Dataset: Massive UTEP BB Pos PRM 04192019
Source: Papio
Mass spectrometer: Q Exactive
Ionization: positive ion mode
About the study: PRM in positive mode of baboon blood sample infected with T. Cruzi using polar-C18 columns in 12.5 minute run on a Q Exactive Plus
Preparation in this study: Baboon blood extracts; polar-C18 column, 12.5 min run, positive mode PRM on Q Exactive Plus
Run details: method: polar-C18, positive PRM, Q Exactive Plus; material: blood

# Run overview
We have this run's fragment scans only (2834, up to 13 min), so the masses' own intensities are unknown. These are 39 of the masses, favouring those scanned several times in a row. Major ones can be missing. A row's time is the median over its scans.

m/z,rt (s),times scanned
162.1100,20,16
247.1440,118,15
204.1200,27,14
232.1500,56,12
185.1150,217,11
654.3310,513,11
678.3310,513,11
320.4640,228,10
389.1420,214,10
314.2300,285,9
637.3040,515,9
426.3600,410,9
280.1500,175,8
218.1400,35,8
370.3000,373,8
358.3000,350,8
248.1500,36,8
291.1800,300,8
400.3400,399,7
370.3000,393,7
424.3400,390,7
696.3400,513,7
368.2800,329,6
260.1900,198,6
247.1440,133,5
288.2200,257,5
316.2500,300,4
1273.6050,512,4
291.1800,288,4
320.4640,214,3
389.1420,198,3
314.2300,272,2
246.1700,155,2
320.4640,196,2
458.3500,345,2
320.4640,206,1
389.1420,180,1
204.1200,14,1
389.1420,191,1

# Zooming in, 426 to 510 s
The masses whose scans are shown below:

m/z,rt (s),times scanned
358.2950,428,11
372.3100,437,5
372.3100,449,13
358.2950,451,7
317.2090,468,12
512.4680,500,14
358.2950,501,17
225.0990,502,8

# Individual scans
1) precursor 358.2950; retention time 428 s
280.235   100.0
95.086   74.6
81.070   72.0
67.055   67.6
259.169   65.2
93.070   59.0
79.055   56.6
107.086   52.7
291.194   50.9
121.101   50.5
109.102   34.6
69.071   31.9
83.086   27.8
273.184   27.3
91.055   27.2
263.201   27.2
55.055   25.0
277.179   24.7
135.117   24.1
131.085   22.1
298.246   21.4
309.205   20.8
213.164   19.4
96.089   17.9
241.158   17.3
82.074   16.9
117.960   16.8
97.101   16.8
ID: Ion formula probably C20H40NO4+. (p = 0.79).
Fragment ions:
55.055: C4H7+
67.055: C5H7+
69.071: C5H9+
79.055: C6H7+
81.070: C6H9+
83.086: C6H11+
91.055: C7H7+
93.070: C7H9+
95.086: C7H11+
97.101: C7H13+
107.086: C8H11+
109.102: C8H13+
121.101: C9H13+
131.085: C10H11+
135.117: C10H15+
263.201: C17H27O2+

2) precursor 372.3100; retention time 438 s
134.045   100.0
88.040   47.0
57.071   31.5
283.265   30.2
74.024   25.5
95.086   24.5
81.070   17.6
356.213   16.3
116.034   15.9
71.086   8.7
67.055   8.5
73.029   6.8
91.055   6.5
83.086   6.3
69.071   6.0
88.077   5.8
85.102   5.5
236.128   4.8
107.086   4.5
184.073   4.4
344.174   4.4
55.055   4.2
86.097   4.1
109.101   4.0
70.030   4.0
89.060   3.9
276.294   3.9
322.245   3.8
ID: Composition C21H42NO4+; not identified further. (p = 0.96). Class: Carboxylic acids and derivatives.
Fragment ions:
55.055: C4H7+
57.071: C4H9+
67.055: C5H7+
69.071: C5H9+
71.086: C5H11+
73.029: C3H5O2+
74.024: C2H4NO2+
81.070: C6H9+
83.086: C6H11+
85.102: C6H13+
86.097: C5H12N+
88.040: C3H6NO2+
88.077: C4H10NO+
91.055: C7H7+
95.086: C7H11+
107.086: C8H11+
109.101: C8H13+
116.034: C4H6NO3+
134.045: C4H8NO4+
283.265: C18H35O2+ (C3H7NO2 lost)

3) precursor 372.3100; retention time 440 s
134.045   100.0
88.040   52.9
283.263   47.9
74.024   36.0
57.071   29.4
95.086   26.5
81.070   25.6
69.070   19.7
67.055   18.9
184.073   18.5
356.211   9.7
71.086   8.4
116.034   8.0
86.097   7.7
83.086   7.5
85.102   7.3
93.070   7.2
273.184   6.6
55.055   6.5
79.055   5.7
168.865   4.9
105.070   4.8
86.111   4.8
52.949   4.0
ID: Composition C21H42NO4+; not identified further. (p = 0.96).
Fragment ions:
55.055: C4H7+
57.071: C4H9+
67.055: C5H7+
69.070: C5H9+
71.086: C5H11+
74.024: C2H4NO2+
79.055: C6H7+
81.070: C6H9+
83.086: C6H11+
85.102: C6H13+
86.097: C5H12N+
88.040: C3H6NO2+
93.070: C7H9+
95.086: C7H11+
105.070: C8H9+
116.034: C4H6NO3+
134.045: C4H8NO4+
283.263: C18H35O2+ (C3H7NO2 lost)

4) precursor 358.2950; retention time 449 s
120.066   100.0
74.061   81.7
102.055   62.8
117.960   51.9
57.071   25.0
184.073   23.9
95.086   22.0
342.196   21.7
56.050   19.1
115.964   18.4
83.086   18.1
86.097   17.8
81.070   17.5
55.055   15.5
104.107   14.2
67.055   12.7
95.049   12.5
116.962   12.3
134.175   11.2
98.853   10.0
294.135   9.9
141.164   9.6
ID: Composition C20H40NO4+; not identified further. (p = 1.00).
Fragment ions:
55.055: C4H7+
56.050: C3H6N+
57.071: C4H9+
67.055: C5H7+
74.061: C3H8NO+
81.070: C6H9+
83.086: C6H11+
86.097: C5H12N+
95.049: C6H7O+
95.086: C7H11+
102.055: C4H8NO2+
104.107: C5H14NO+
120.066: C4H10NO3+
141.164: C10H21+

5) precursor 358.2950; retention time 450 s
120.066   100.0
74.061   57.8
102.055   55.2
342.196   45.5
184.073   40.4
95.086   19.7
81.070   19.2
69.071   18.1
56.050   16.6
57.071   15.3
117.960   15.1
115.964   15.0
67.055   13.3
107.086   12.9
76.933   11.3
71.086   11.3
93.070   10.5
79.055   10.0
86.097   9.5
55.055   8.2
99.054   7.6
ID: C20H39NO4, [M+H]+: Thr-C16:0 or an isomer (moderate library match). CCCCCCCCCCCCCCCC(=O)NC(C(=O)O)C(C)O The spectrum does not separate it from CCCCCCCCCCCCCCCC(=O)NC(CCO)C(=O)O.
Fragment ions:
55.055: C4H7+
56.050: C3H6N+
57.071: C4H9+
67.055: C5H7+
69.071: C5H9+
71.086: C5H11+
74.061: C3H8NO+
81.070: C6H9+
95.086: C7H11+
102.055: C4H8NO2+
120.066: C4H10NO3+

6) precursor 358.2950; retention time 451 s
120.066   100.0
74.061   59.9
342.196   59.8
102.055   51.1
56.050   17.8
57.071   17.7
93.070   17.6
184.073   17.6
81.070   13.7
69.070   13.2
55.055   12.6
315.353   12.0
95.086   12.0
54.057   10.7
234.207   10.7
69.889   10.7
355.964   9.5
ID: Composition C20H40NO4+; not identified further. (p = 1.00).
Fragment ions:
55.055: C4H7+
56.050: C3H6N+
57.071: C4H9+
69.070: C5H9+
74.061: C3H8NO+
81.070: C6H9+
93.070: C7H9+
95.086: C7H11+
102.055: C4H8NO2+
120.066: C4H10NO3+
234.207: C12H28NO3+

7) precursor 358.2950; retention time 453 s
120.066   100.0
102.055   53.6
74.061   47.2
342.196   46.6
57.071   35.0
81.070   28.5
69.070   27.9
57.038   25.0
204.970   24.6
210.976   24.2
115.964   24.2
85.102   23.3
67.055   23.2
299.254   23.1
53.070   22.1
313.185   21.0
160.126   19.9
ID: Composition C20H40NO4+; not identified further. (p = 0.99). Class: Carboxylic acids and derivatives.
Fragment ions:
57.071: C4H9+
67.055: C5H7+
69.070: C5H9+
74.061: C3H8NO+
81.070: C6H9+
85.102: C6H13+
102.055: C4H8NO2+
120.066: C4H10NO3+

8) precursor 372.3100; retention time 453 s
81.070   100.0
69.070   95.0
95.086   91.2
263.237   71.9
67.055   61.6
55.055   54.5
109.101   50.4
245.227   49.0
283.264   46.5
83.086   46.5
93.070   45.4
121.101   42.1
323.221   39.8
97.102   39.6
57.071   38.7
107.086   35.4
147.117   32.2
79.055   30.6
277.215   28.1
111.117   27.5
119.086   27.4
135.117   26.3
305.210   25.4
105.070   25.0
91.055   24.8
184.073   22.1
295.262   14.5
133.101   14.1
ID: Lipid MG 18:2 (C21H38O4, [M+NH4]+); chains and positions are not fixed. (p = 0.95).
Fragment ions:
55.055: C4H7+
57.071: C4H9+
67.055: C5H7+
69.070: C5H9+
79.055: C6H7+
81.070: C6H9+
83.086: C6H11+
91.055: C7H7+
93.070: C7H9+
95.086: C7H11+
97.102: C7H13+
105.070: C8H9+
107.086: C8H11+
109.101: C8H13+
111.117: C8H15+
119.086: C9H11+
121.101: C9H13+
133.101: C10H13+
135.117: C10H15+
147.117: C11H15+
245.227: C18H29+
263.237: C18H31O+
277.215: C18H29O2+
283.264: C18H35O2+ (C3H7NO2 lost)
295.262: C19H35O2+ (C2H7NO2 lost)

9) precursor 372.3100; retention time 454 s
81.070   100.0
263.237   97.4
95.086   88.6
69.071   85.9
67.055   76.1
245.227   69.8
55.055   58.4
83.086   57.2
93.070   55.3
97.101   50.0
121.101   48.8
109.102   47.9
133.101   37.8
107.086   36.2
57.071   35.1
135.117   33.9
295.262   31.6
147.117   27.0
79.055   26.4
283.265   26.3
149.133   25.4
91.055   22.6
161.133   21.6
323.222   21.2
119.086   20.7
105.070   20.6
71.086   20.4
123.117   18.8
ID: Composition C21H42NO4+; not identified further. (p = 1.00).
Fragment ions:
55.055: C4H7+
57.071: C4H9+
67.055: C5H7+
69.071: C5H9+
71.086: C5H11+
79.055: C6H7+
81.070: C6H9+
83.086: C6H11+
91.055: C7H7+
93.070: C7H9+
95.086: C7H11+
97.101: C7H13+
105.070: C8H9+
107.086: C8H11+
109.102: C8H13+
119.086: C9H11+
121.101: C9H13+
123.117: C9H15+
133.101: C10H13+
135.117: C10H15+
147.117: C11H15+
149.133: C11H17+
161.133: C12H17+
245.227: C18H29+
263.237: C18H31O+
283.265: C18H35O2+ (C3H7NO2 lost)
295.262: C19H35O2+ (C2H7NO2 lost)

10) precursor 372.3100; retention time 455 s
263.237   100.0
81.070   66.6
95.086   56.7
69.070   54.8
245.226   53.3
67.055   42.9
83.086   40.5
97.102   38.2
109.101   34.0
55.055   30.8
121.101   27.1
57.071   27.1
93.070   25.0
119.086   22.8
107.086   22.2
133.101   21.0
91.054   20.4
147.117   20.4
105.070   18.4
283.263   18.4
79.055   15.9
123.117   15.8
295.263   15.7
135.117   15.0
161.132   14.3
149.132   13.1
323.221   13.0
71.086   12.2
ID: Composition C21H42NO4+; not identified further. (p = 1.00).
Fragment ions:
55.055: C4H7+
57.071: C4H9+
67.055: C5H7+
69.070: C5H9+
71.086: C5H11+
79.055: C6H7+
81.070: C6H9+
83.086: C6H11+
91.054: C7H7+
93.070: C7H9+
95.086: C7H11+
97.102: C7H13+
105.070: C8H9+
107.086: C8H11+
109.101: C8H13+
119.086: C9H11+
121.101: C9H13+
123.117: C9H15+
133.101: C10H13+
135.117: C10H15+
147.117: C11H15+
149.132: C11H17+
161.132: C12H17+
245.226: C18H29+
263.237: C18H31O+
283.263: C18H35O2+ (C3H7NO2 lost)
295.263: C19H35O2+ (C2H7NO2 lost)

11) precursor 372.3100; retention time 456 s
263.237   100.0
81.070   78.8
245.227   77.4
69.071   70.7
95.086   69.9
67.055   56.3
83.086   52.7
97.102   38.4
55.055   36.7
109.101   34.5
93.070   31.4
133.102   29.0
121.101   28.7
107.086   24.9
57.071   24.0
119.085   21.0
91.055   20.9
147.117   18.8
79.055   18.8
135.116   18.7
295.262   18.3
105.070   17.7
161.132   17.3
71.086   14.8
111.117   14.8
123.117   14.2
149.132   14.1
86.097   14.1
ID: Composition C21H42NO4+; not identified further. (p = 1.00).
Fragment ions:
55.055: C4H7+
57.071: C4H9+
67.055: C5H7+
69.071: C5H9+
71.086: C5H11+
79.055: C6H7+
81.070: C6H9+
83.086: C6H11+
91.055: C7H7+
93.070: C7H9+
95.086: C7H11+
97.102: C7H13+
105.070: C8H9+
107.086: C8H11+
109.101: C8H13+
111.117: C8H15+
119.085: C9H11+
121.101: C9H13+
123.117: C9H15+
133.102: C10H13+
135.116: C10H15+
147.117: C11H15+
149.132: C11H17+
161.132: C12H17+
245.227: C18H29+
263.237: C18H31O+
295.262: C19H35O2+ (C2H7NO2 lost)

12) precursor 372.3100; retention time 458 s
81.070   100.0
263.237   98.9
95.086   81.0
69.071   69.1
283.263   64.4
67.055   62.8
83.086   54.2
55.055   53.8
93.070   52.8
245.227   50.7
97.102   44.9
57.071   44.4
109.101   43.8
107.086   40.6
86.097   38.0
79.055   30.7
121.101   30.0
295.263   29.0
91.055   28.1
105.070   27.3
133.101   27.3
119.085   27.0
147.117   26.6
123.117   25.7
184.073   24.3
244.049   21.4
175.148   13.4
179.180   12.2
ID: Composition C21H42NO4+; not identified further. (p = 1.00).
Fragment ions:
55.055: C4H7+
57.071: C4H9+
67.055: C5H7+
69.071: C5H9+
79.055: C6H7+
81.070: C6H9+
83.086: C6H11+
91.055: C7H7+
93.070: C7H9+
95.086: C7H11+
97.102: C7H13+
105.070: C8H9+
107.086: C8H11+
109.101: C8H13+
119.085: C9H11+
121.101: C9H13+
123.117: C9H15+
133.101: C10H13+
147.117: C11H15+
175.148: C13H19+
179.180: C13H23+
245.227: C18H29+
263.237: C18H31O+
283.263: C18H35O2+ (C3H7NO2 lost)
295.263: C19H35O2+ (C2H7NO2 lost)

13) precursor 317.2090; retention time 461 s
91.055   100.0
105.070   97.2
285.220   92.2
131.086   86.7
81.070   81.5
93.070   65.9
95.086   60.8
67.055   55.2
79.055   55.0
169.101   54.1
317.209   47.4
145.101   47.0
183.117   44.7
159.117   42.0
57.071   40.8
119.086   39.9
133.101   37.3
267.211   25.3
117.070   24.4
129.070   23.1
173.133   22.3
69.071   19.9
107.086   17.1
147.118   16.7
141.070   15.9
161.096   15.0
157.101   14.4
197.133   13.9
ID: Ion formula probably C20H29O3+. (p = 0.81).
Fragment ions:
57.071: C4H9+
67.055: C5H7+
69.071: C5H9+
79.055: C6H7+
81.070: C6H9+
91.055: C7H7+
93.070: C7H9+
95.086: C7H11+
105.070: C8H9+
107.086: C8H11+
117.070: C9H9+
119.086: C9H11+
129.070: C10H9+
131.086: C10H11+
133.101: C10H13+
141.070: C11H9+
145.101: C11H13+
147.118: C11H15+
157.101: C12H13+
159.117: C12H15+
161.096: C11H13O+
169.101: C13H13+
173.133: C13H17+
183.117: C14H15+
197.133: C15H17+
317.209: precursor

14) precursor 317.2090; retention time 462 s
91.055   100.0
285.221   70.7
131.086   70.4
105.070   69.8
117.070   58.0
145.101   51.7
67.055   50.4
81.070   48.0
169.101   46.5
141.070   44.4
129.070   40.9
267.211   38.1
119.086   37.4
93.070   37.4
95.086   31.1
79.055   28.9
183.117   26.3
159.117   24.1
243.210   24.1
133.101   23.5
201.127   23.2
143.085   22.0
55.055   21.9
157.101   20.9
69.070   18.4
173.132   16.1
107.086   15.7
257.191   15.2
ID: Ion formula probably C20H29O3+. (p = 0.81).
Fragment ions:
55.055: C4H7+
67.055: C5H7+
69.070: C5H9+
79.055: C6H7+
81.070: C6H9+
91.055: C7H7+
93.070: C7H9+
95.086: C7H11+
105.070: C8H9+
107.086: C8H11+
117.070: C9H9+
119.086: C9H11+
129.070: C10H9+
131.086: C10H11+
133.101: C10H13+
141.070: C11H9+
143.085: C11H11+
145.101: C11H13+
157.101: C12H13+
159.117: C12H15+
169.101: C13H13+
173.132: C13H17+
183.117: C14H15+
201.127: C14H17O+
243.210: C18H27+ (C2H2O3 lost)
257.191: C18H25O+ (C2H4O2 lost)

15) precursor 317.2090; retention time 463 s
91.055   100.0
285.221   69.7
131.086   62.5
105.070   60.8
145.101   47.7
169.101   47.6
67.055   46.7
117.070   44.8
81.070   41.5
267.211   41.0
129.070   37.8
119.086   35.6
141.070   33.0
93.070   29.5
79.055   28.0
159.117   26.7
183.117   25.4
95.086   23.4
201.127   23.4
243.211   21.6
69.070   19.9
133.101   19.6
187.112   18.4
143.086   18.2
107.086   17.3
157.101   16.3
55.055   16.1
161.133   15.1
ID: Ion formula probably C20H29O3+. (p = 0.81).
Fragment ions:
55.055: C4H7+
67.055: C5H7+
69.070: C5H9+
79.055: C6H7+
81.070: C6H9+
91.055: C7H7+
93.070: C7H9+
95.086: C7H11+
105.070: C8H9+
107.086: C8H11+
117.070: C9H9+
119.086: C9H11+
129.070: C10H9+
131.086: C10H11+
133.101: C10H13+
141.070: C11H9+
143.086: C11H11+
145.101: C11H13+
157.101: C12H13+
159.117: C12H15+
161.133: C12H17+
169.101: C13H13+
183.117: C14H15+
187.112: C13H15O+
201.127: C14H17O+
243.211: C18H27+ (C2H2O3 lost)

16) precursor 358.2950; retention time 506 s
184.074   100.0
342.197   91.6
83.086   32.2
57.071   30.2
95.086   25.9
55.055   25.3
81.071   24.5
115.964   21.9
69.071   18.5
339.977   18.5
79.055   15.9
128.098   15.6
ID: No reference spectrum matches. Formula: undetermined. Fragments with one fitting formula: 95.086 C7H11+, 83.086 C6H11+, 81.071 C6H9+, 79.055 C6H7+, 69.071 C5H9+, 57.071 C4H9+, 55.055 C4H7+.

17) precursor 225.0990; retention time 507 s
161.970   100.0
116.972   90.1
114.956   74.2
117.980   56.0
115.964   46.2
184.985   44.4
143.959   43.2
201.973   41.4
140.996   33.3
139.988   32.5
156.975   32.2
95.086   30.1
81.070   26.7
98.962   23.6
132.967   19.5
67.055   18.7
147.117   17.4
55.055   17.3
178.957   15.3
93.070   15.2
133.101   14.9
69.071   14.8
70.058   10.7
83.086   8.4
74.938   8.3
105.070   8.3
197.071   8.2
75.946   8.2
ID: Reads as inorganic or metal-containing ion. This scan alone may not settle the call. (p = 0.78)

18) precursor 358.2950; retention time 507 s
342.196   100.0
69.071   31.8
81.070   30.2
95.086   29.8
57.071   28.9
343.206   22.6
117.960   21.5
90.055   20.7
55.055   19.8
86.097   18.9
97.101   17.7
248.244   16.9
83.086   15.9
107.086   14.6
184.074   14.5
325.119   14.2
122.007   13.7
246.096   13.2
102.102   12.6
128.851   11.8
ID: Composition C20H40NO4+; not identified further. This scan alone may not settle the call.

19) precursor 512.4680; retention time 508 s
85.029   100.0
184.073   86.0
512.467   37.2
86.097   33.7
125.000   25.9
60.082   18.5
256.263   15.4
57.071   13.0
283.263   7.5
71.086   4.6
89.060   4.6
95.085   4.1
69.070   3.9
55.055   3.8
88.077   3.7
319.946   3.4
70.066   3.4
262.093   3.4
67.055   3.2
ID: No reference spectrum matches. Formula: undetermined. Fragments with one fitting formula: 86.097 C5H12N+, 85.029 C4H5O2+, 60.082 C3H10N+, 57.071 C4H9+.

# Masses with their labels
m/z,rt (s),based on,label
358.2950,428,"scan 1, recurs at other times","tentatively C20H40NO4+ (perhaps background, or a peak's tail)"
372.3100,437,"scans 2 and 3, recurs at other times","C21H42NO4+ (perhaps background, or a peak's tail)"
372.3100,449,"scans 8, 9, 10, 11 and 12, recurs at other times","MG 18:2, C21H38O4 [M+NH4]+ (perhaps background, or a peak's tail)"
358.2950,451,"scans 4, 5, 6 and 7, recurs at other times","tentatively Thr-C16:0 or an isomer, C20H39NO4 [M+H]+ (perhaps background, or a peak's tail)"
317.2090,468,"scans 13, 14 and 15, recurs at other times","tentatively C20H29O3+ (perhaps background, or a peak's tail)"
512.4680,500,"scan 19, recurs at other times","no label (perhaps background, or a peak's tail)"
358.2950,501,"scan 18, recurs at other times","probably C20H40NO4+ (perhaps background, or a peak's tail)"
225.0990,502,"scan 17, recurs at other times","probably an inorganic or metal-containing ion (perhaps background, or a peak's tail)"